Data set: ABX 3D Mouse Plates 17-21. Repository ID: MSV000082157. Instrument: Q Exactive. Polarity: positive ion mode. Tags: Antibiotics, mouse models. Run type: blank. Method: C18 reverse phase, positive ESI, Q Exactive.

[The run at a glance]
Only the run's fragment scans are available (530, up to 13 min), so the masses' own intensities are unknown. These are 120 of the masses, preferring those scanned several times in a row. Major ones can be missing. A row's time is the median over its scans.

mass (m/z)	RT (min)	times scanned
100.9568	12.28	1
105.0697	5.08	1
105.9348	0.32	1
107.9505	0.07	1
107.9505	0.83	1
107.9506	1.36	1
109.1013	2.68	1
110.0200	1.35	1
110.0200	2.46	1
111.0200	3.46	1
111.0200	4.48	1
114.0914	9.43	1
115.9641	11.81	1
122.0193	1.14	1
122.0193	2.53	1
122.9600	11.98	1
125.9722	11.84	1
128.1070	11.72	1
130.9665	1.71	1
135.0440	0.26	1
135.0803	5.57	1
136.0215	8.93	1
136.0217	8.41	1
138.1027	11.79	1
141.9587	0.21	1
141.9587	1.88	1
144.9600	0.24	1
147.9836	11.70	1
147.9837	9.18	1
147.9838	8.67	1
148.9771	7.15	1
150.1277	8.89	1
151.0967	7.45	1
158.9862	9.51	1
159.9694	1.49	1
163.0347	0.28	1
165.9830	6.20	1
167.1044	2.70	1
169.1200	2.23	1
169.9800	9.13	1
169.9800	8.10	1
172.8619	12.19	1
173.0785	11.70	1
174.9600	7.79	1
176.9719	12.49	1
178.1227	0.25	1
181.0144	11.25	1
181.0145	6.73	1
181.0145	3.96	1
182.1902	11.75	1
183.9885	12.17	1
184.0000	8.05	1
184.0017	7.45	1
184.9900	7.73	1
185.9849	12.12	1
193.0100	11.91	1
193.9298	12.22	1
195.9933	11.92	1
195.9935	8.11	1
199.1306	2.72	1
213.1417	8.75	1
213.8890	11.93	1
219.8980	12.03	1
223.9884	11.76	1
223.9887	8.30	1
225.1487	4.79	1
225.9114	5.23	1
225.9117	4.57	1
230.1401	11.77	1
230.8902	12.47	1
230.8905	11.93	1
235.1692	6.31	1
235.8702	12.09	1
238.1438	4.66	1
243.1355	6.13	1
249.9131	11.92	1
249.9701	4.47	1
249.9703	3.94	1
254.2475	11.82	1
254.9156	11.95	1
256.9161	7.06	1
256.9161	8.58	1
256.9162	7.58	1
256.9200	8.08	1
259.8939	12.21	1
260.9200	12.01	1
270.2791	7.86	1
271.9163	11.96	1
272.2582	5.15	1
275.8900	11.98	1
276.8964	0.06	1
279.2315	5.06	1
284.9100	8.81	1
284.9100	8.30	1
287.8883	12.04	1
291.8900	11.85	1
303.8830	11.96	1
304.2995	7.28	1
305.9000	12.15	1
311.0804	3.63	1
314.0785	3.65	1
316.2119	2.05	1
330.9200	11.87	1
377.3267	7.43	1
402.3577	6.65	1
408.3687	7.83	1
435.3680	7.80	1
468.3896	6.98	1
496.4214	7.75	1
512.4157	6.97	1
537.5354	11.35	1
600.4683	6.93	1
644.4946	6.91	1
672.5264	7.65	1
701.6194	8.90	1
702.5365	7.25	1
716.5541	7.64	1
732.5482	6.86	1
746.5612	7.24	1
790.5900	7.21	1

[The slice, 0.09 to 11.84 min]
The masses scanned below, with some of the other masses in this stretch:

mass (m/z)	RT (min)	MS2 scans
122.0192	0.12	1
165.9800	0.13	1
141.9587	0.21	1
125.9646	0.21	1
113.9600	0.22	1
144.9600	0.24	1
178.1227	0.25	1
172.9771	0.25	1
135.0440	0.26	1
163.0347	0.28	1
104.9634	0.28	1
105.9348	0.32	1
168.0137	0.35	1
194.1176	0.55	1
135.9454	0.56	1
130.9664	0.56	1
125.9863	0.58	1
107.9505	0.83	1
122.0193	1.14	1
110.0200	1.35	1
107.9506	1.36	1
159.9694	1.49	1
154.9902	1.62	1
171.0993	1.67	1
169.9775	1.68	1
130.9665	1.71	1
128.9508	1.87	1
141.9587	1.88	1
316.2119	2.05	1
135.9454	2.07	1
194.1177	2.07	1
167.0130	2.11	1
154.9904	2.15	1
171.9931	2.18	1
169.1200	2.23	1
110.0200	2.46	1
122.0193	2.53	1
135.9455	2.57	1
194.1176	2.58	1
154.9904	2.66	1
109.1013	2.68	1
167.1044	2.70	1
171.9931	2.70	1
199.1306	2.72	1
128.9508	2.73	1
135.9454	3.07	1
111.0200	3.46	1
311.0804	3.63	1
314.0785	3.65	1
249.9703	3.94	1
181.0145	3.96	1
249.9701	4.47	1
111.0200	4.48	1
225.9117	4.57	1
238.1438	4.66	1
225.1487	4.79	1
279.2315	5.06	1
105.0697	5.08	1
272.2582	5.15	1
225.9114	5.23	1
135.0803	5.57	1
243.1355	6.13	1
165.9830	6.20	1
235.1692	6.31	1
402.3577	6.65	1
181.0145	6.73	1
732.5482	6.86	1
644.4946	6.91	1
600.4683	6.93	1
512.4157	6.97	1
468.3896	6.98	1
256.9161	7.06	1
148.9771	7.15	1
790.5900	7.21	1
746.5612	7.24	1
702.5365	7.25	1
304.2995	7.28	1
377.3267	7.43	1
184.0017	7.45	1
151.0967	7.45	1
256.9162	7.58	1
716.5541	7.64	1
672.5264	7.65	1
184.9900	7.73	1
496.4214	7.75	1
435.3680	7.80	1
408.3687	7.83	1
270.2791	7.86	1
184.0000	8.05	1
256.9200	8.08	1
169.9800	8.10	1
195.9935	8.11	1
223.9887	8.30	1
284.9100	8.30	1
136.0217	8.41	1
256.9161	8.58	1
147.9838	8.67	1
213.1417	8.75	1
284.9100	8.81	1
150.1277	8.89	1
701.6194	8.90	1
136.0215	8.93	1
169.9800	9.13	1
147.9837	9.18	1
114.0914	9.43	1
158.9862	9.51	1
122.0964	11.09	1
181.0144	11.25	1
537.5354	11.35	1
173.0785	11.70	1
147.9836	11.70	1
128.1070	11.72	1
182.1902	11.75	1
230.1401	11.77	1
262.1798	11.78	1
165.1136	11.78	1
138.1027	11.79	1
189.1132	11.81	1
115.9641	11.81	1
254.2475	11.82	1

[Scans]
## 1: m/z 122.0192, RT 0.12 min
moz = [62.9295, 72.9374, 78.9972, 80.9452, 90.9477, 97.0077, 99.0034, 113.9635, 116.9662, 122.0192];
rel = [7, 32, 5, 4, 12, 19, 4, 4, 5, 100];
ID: Probably not a sample metabolite as such: magnesium adduct ion, MgC3H7O2Na+. This scan alone may not settle the call. Confidence 0.71.

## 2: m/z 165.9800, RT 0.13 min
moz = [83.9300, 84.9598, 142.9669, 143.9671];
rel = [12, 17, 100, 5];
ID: Likely inorganic or metal-containing ion. This scan alone may not settle the call. Confidence 0.78.

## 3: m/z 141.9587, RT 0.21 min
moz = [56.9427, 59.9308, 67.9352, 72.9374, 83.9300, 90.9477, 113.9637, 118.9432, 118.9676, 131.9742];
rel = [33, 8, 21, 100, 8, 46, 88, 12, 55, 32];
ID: Likely inorganic or metal-containing ion. Confidence 0.80.

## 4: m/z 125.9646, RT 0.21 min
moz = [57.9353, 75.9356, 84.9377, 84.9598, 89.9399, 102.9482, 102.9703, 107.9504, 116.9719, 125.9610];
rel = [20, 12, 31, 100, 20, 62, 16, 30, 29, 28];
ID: Likely inorganic or metal-containing ion. Confidence 0.80.

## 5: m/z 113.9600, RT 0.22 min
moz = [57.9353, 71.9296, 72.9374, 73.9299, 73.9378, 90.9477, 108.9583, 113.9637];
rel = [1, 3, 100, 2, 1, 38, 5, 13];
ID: Likely inorganic or metal-containing ion. Confidence 0.80.

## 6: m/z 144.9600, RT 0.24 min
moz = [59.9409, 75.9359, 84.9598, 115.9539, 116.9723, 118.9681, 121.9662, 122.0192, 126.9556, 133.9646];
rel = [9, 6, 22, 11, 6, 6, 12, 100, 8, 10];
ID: Likely inorganic or metal-containing ion. Confidence 0.80.

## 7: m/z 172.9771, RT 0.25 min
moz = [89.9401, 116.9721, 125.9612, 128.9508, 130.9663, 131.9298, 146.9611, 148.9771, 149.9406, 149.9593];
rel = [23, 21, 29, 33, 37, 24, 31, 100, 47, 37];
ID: Likely inorganic or metal-containing ion. Confidence 0.80.

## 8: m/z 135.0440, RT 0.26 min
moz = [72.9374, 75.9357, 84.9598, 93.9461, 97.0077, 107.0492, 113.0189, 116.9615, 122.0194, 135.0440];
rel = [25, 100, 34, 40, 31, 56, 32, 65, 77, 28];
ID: Losses from the precursor: CO to 107.0492. Ion formula probably C8H7O2+. Another ion of the same compound would help confirm this. Some main peaks are unassigned, so the spectrum may be mixed.

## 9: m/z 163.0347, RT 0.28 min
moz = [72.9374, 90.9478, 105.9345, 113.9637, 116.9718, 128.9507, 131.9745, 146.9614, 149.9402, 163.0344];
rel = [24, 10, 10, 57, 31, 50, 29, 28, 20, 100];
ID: Likely inorganic or metal-containing ion. Confidence 0.80.

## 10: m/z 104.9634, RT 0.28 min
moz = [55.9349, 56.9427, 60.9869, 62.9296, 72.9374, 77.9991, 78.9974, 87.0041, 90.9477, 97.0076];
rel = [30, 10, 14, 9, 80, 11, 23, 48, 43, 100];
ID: Likely inorganic or metal-containing ion. This scan alone may not settle the call. Confidence 0.78.

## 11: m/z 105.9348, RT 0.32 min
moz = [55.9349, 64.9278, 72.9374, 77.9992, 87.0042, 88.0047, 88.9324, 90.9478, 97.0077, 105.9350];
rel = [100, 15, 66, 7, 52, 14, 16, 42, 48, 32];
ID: Likely inorganic or metal-containing ion. Confidence 0.80.

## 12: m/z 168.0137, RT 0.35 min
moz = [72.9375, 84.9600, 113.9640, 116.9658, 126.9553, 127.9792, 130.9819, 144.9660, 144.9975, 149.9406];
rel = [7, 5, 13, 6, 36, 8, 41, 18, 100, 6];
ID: Likely inorganic or metal-containing ion. Confidence 0.80.

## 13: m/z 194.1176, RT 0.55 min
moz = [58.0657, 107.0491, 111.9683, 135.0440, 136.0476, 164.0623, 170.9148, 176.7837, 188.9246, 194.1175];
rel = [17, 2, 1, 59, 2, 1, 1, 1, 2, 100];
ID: Losses from the precursor: C3H9N to 135.0440. Tentatively (4-carboxyphenyl)methyl-trimethylazanium, C[N+](C)(C)Cc1ccc(C(=O)O)cc1 (C11H16NO2, [M]+). Confidence 0.58.
Ranked candidates for C11H16NO2 [M]+: (4-carboxyphenyl)methyl-trimethylazanium, C[N+](C)(C)Cc1ccc(C(=O)O)cc1, p=0.58 | (3-carboxyphenyl)methyl-trimethylazanium, C[N+](C)(C)Cc1cccc(C(=O)O)c1, p=0.06 | none of these, p=0.36

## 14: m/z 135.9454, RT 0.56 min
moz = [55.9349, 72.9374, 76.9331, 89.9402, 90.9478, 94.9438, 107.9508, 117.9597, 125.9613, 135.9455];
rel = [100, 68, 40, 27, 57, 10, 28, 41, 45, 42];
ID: Likely inorganic or metal-containing ion. Confidence 0.80.

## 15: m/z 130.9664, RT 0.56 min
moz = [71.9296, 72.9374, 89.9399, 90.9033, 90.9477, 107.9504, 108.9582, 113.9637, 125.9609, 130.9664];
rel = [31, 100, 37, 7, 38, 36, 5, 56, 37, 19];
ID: Likely inorganic or metal-containing ion. Confidence 0.80.

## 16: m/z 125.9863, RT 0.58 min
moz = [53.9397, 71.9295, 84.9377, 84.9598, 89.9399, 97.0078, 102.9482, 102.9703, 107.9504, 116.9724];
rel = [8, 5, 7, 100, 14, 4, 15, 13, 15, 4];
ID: Likely inorganic or metal-containing ion. Confidence 0.80.

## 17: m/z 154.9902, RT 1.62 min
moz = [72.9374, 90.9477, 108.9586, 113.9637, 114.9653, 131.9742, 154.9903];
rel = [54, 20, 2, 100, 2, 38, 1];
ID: Likely inorganic or metal-containing ion. Confidence 0.80.

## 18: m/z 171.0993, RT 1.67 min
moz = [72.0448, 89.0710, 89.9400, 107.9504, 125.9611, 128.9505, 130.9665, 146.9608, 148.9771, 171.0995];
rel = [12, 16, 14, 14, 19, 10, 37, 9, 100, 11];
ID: Likely inorganic or metal-containing ion. This scan alone may not settle the call. Confidence 0.78.

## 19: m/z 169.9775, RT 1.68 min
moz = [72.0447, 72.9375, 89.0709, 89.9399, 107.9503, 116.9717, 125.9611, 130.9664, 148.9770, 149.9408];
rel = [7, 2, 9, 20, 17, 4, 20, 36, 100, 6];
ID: Likely inorganic or metal-containing ion. Confidence 0.80.

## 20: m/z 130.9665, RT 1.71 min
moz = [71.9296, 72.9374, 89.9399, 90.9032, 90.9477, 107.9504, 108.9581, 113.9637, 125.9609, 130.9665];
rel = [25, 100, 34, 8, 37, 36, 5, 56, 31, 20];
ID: Likely inorganic or metal-containing ion. Confidence 0.80.

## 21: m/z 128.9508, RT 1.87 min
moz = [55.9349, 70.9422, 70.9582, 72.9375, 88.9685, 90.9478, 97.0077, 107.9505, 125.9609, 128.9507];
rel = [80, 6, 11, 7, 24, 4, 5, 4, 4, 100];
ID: Likely inorganic or metal-containing ion. Confidence 0.80.

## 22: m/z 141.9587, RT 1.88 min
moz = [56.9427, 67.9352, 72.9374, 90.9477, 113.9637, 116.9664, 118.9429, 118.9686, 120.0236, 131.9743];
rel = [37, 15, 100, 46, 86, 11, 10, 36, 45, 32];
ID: Likely inorganic or metal-containing ion. Confidence 0.80.

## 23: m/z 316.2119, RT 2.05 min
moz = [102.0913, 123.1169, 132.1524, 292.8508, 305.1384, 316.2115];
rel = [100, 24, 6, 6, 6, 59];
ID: Assigned product ions: 123.1169 C9H15+, 102.0913 C5H12NO+. Ion formula probably C16H30NO5+. Confidence 0.52.
Ranked candidates for C16H29NO5 [M+H]+: COC(=O)CCC(=O)OCCN1C(C)(C)CC(O)CC1(C)C, p=0.16 | none of these, p=0.84

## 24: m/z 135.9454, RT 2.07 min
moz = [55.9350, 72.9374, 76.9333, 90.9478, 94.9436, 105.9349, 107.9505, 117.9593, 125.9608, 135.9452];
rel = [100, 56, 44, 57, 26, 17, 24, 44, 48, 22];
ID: Likely inorganic or metal-containing ion. Confidence 0.80.

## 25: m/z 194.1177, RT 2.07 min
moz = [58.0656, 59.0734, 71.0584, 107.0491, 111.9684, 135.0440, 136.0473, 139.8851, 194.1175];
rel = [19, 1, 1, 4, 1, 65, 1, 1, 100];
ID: Losses from the precursor: C3H9N to 135.0440. Tentatively (4-carboxyphenyl)methyl-trimethylazanium, C[N+](C)(C)Cc1ccc(C(=O)O)cc1 (C11H16NO2, [M]+). Confidence 0.58.
Ranked candidates for C11H16NO2 [M]+: (4-carboxyphenyl)methyl-trimethylazanium, C[N+](C)(C)Cc1ccc(C(=O)O)cc1, p=0.58 | (3-carboxyphenyl)methyl-trimethylazanium, C[N+](C)(C)Cc1cccc(C(=O)O)c1, p=0.06 | none of these, p=0.36

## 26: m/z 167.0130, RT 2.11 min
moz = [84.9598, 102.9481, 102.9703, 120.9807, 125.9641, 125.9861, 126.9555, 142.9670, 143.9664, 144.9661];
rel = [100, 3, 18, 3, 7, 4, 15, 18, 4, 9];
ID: Likely inorganic or metal-containing ion. Confidence 0.80.

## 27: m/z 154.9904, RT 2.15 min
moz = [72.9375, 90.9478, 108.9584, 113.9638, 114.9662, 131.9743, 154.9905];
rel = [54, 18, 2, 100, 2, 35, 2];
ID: Likely inorganic or metal-containing ion. Confidence 0.80.

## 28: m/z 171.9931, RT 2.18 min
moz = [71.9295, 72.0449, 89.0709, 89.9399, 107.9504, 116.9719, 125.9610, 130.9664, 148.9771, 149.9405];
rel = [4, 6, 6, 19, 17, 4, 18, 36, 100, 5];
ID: Likely inorganic or metal-containing ion. Confidence 0.80.

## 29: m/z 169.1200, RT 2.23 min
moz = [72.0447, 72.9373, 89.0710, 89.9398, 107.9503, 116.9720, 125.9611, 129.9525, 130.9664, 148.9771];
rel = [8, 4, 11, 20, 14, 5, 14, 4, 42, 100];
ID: No confident match or formula.

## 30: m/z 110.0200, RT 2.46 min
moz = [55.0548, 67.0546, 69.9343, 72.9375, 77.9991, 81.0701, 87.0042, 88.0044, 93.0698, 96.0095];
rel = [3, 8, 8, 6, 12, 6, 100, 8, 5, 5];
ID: Unassigned.

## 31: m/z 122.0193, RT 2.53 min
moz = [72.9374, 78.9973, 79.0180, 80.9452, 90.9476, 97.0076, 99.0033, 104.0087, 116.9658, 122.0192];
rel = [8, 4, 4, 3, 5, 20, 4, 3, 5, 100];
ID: Losses from the precursor: H2O to 104.0087.

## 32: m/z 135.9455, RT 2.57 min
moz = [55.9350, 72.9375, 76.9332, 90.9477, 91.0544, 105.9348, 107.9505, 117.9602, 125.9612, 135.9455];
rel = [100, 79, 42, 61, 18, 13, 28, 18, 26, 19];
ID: Likely inorganic or metal-containing ion. Confidence 0.80.

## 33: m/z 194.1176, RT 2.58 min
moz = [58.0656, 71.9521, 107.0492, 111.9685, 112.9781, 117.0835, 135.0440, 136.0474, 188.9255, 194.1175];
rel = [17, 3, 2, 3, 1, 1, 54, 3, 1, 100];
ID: Losses from the precursor: C3H9N to 135.0440. Peaks explained: 135.0440 C8H7O2+, 58.0656 C3H8N+. Tentatively (4-carboxyphenyl)methyl-trimethylazanium, C[N+](C)(C)Cc1ccc(C(=O)O)cc1 (C11H16NO2, [M]+). Confidence 0.57.
Ranked candidates for C11H16NO2 [M]+: (4-carboxyphenyl)methyl-trimethylazanium, C[N+](C)(C)Cc1ccc(C(=O)O)cc1, p=0.57 | (3-carboxyphenyl)methyl-trimethylazanium, C[N+](C)(C)Cc1cccc(C(=O)O)c1, p=0.06 | none of these, p=0.37

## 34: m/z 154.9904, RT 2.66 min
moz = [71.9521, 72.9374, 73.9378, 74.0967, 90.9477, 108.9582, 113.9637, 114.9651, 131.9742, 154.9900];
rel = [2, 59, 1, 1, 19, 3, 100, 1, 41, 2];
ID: Likely inorganic or metal-containing ion. Confidence 0.80.

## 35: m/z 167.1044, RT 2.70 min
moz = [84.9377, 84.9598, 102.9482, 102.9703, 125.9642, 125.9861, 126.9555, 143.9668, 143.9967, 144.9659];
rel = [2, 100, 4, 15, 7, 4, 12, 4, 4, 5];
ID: Likely inorganic or metal-containing ion. Confidence 0.80.

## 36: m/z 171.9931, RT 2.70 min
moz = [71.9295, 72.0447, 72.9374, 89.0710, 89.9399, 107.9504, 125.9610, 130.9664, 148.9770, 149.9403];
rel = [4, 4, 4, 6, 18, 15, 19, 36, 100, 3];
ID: Likely inorganic or metal-containing ion. Confidence 0.80.

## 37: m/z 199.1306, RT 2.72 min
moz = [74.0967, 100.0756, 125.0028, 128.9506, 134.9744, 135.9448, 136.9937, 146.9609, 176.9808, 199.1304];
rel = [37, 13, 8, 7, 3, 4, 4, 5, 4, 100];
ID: Ion formula probably C14H16N+. What was isolated is the M+1 isotope of that ion.

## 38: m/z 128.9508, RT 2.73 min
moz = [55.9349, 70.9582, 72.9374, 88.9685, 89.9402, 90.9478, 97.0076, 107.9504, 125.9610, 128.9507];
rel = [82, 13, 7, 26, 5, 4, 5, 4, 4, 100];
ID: Likely inorganic or metal-containing ion. Confidence 0.80.

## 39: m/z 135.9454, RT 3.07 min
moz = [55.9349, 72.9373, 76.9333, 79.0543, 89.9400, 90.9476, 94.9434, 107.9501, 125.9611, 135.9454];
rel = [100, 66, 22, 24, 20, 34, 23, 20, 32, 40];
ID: Likely inorganic or metal-containing ion. Confidence 0.80.

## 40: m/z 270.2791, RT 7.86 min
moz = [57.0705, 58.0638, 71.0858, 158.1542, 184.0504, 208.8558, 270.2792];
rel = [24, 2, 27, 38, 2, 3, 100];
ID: C17H36NO+; most likely C17H35NO as [M+H]+. No structure assigned. Confidence 0.97.
Ranked candidates for C17H35NO [M+H]+: N,N-bis(2-ethylhexyl)formamide, CCCCC(CC)CN(C=O)CC(CC)CCCC, p=0.28 | N,N-dioctylformamide, CCCCCCCCN(C=O)CCCCCCCC, p=0.06 | N-octylnonanamide, CCCCCCCCNC(=O)CCCCCCCC, p=0.04 | none of these, p=0.62

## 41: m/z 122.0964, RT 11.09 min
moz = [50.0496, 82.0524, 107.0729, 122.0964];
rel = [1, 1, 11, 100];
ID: C8H12N+; most likely C8H11N as [M+H]+. No structure assigned. Confidence 0.98.
Ranked candidates for C8H11N [M+H]+: N,N-Dimethylaniline, CN(C)c1ccccc1, p=0.43 | 2,4-Dimethylaniline, Cc1ccc(N)c(C)c1, p=0.14 | 3,4-Dimethylaniline, Cc1ccc(N)cc1C, p=0.11 | 2,4,6-Trimethylpyridine, Cc1cc(C)nc(C)c1, p=0.07 | none of these, p=0.25

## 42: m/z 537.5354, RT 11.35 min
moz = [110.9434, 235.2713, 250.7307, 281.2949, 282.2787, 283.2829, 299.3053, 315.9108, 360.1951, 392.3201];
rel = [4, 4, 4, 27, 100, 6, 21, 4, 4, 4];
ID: Assigned ions: 299.3053 C18H39N2O+, 282.2787 C18H36NO+, 281.2949 C18H37N2+. C34H69N2O2+; most likely C34H68N2O2 as [M+H]+. No structure assigned. Confidence 0.98.
Ranked candidates for C34H68N2O2 [M+H]+: N-[2-(hexadecanoylamino)ethyl]hexadecanamide, CCCCCCCCCCCCCCCC(=O)NCCNC(=O)CCCCCCCCCCCCCCC, p=0.57 | none of these, p=0.43

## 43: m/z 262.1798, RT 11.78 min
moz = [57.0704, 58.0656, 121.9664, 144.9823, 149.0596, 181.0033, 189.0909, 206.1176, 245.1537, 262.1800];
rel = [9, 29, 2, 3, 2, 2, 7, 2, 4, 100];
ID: Ion formula C16H24NO2+; adduct and structure open. Confidence 1.00.

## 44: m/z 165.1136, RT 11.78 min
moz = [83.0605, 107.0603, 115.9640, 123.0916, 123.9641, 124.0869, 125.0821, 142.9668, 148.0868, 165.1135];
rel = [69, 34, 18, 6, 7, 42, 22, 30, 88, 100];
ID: Ion formula C8H13N4+; adduct and structure open. Confidence 1.00.

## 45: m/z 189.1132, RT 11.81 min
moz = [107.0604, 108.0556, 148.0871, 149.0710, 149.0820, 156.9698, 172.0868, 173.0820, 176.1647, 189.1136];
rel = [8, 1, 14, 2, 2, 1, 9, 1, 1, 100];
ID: Ion formula C10H13N4+; adduct and structure open. Confidence 1.00.

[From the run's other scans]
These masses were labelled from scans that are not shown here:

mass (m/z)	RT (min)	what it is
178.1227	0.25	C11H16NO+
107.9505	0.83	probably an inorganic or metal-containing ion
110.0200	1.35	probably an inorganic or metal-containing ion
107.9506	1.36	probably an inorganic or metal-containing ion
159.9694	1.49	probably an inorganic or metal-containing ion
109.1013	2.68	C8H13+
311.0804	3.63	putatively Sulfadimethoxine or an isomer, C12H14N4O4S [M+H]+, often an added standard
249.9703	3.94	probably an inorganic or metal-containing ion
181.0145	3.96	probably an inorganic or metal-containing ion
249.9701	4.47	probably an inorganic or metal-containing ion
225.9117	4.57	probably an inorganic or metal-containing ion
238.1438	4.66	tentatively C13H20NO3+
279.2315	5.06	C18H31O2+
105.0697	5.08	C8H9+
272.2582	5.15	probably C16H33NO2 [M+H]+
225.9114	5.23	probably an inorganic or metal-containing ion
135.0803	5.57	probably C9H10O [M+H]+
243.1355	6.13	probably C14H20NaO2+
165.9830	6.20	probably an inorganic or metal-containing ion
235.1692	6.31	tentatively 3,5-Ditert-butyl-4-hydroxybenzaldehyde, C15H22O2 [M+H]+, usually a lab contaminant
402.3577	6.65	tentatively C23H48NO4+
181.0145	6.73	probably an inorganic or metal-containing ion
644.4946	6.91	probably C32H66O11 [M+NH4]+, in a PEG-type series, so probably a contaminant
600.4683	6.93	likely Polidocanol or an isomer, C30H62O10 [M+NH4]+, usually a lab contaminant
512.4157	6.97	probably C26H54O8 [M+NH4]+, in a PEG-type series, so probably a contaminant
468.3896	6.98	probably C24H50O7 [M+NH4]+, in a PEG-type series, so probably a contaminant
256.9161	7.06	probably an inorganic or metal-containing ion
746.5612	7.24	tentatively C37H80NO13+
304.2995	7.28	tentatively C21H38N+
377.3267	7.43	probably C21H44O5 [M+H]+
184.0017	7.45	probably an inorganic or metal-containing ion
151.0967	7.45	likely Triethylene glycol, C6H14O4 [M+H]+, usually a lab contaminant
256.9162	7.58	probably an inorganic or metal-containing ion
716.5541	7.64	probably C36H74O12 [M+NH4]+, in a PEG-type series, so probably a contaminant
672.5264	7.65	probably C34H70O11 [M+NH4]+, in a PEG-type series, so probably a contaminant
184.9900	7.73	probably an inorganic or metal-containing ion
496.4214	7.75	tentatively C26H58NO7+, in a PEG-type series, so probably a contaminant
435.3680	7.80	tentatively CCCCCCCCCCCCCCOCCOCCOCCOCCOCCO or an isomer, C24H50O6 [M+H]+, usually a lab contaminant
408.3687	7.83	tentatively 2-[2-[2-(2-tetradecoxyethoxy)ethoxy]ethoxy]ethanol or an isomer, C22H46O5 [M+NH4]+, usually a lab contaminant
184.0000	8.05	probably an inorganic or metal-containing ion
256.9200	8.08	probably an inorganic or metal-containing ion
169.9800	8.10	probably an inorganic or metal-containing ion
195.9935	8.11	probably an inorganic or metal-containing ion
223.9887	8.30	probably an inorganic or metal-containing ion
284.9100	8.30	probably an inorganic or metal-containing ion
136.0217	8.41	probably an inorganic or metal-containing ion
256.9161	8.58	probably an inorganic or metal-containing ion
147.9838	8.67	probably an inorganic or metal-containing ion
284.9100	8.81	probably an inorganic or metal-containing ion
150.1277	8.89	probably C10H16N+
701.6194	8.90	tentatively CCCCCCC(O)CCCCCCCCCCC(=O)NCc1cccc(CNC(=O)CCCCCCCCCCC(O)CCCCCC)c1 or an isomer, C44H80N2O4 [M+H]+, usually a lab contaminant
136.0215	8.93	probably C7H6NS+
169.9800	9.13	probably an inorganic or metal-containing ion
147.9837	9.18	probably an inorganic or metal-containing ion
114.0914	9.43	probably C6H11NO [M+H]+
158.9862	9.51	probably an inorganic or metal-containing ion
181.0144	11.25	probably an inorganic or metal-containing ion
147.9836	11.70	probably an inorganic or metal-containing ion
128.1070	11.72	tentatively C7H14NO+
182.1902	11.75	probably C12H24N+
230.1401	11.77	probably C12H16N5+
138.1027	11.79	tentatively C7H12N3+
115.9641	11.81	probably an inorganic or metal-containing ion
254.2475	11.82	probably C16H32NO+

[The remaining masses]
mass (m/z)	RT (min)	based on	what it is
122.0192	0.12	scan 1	probably a magnesium adduct ion
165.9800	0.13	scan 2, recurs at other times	probably an inorganic or metal-containing ion (perhaps background, or a peak's tail)
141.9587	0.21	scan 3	probably an inorganic or metal-containing ion
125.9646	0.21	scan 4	probably an inorganic or metal-containing ion
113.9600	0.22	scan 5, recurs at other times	probably an inorganic or metal-containing ion (perhaps background, or a peak's tail)
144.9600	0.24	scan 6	probably an inorganic or metal-containing ion
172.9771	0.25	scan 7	probably an inorganic or metal-containing ion
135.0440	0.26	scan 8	tentatively C8H7O2+ (the spectrum may be mixed)
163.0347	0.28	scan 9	probably an inorganic or metal-containing ion
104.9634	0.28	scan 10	probably an inorganic or metal-containing ion
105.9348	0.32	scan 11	probably an inorganic or metal-containing ion
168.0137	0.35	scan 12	probably an inorganic or metal-containing ion
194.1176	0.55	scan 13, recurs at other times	tentatively (4-carboxyphenyl)methyl-trimethylazanium, C11H16NO2 [M]+, usually a lab contaminant (perhaps background, or a peak's tail)
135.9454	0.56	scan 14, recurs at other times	probably an inorganic or metal-containing ion (perhaps background, or a peak's tail)
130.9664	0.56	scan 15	probably an inorganic or metal-containing ion
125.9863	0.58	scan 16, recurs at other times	probably an inorganic or metal-containing ion (perhaps background, or a peak's tail)
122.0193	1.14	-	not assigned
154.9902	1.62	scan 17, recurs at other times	probably an inorganic or metal-containing ion (perhaps background, or a peak's tail)
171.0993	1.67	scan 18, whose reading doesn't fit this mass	not assigned
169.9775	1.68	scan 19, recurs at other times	probably an inorganic or metal-containing ion (perhaps background, or a peak's tail)
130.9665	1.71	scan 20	probably an inorganic or metal-containing ion
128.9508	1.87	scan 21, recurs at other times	probably an inorganic or metal-containing ion (perhaps background, or a peak's tail)
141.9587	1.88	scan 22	probably an inorganic or metal-containing ion
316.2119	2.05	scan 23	tentatively C16H30NO5+
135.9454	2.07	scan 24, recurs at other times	probably an inorganic or metal-containing ion (perhaps background, or a peak's tail)
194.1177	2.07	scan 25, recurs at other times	tentatively (4-carboxyphenyl)methyl-trimethylazanium, C11H16NO2 [M]+, usually a lab contaminant (perhaps background, or a peak's tail)
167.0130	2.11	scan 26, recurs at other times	probably an inorganic or metal-containing ion (perhaps background, or a peak's tail)
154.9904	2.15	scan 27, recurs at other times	probably an inorganic or metal-containing ion (perhaps background, or a peak's tail)
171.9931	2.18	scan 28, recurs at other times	probably an inorganic or metal-containing ion (perhaps background, or a peak's tail)
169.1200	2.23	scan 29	not assigned
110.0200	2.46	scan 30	not assigned
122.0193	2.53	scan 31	not assigned
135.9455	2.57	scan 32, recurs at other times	probably an inorganic or metal-containing ion (perhaps background, or a peak's tail)
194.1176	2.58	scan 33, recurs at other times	tentatively (4-carboxyphenyl)methyl-trimethylazanium, C11H16NO2 [M]+, usually a lab contaminant (perhaps background, or a peak's tail)
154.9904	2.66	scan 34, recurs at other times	probably an inorganic or metal-containing ion (perhaps background, or a peak's tail)
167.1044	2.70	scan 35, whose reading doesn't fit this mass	not assigned
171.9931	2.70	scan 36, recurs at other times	probably an inorganic or metal-containing ion (perhaps background, or a peak's tail)
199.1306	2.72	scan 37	perhaps an isotope peak of C14H16N+
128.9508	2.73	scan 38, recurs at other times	probably an inorganic or metal-containing ion (perhaps background, or a peak's tail)
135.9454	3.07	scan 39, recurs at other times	probably an inorganic or metal-containing ion (perhaps background, or a peak's tail)
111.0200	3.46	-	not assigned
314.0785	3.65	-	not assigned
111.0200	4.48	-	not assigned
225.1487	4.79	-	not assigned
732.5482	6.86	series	likely a PEG-type polymer or detergent, in a series with steps of C2H4O
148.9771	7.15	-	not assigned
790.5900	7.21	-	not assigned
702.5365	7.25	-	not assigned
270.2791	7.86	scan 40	probably C17H35NO [M+H]+
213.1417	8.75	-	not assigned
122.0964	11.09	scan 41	probably C8H11N [M+H]+
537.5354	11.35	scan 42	probably C34H68N2O2 [M+H]+
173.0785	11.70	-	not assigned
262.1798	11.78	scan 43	C16H24NO2+
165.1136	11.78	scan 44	C8H13N4+
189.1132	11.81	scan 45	C10H13N4+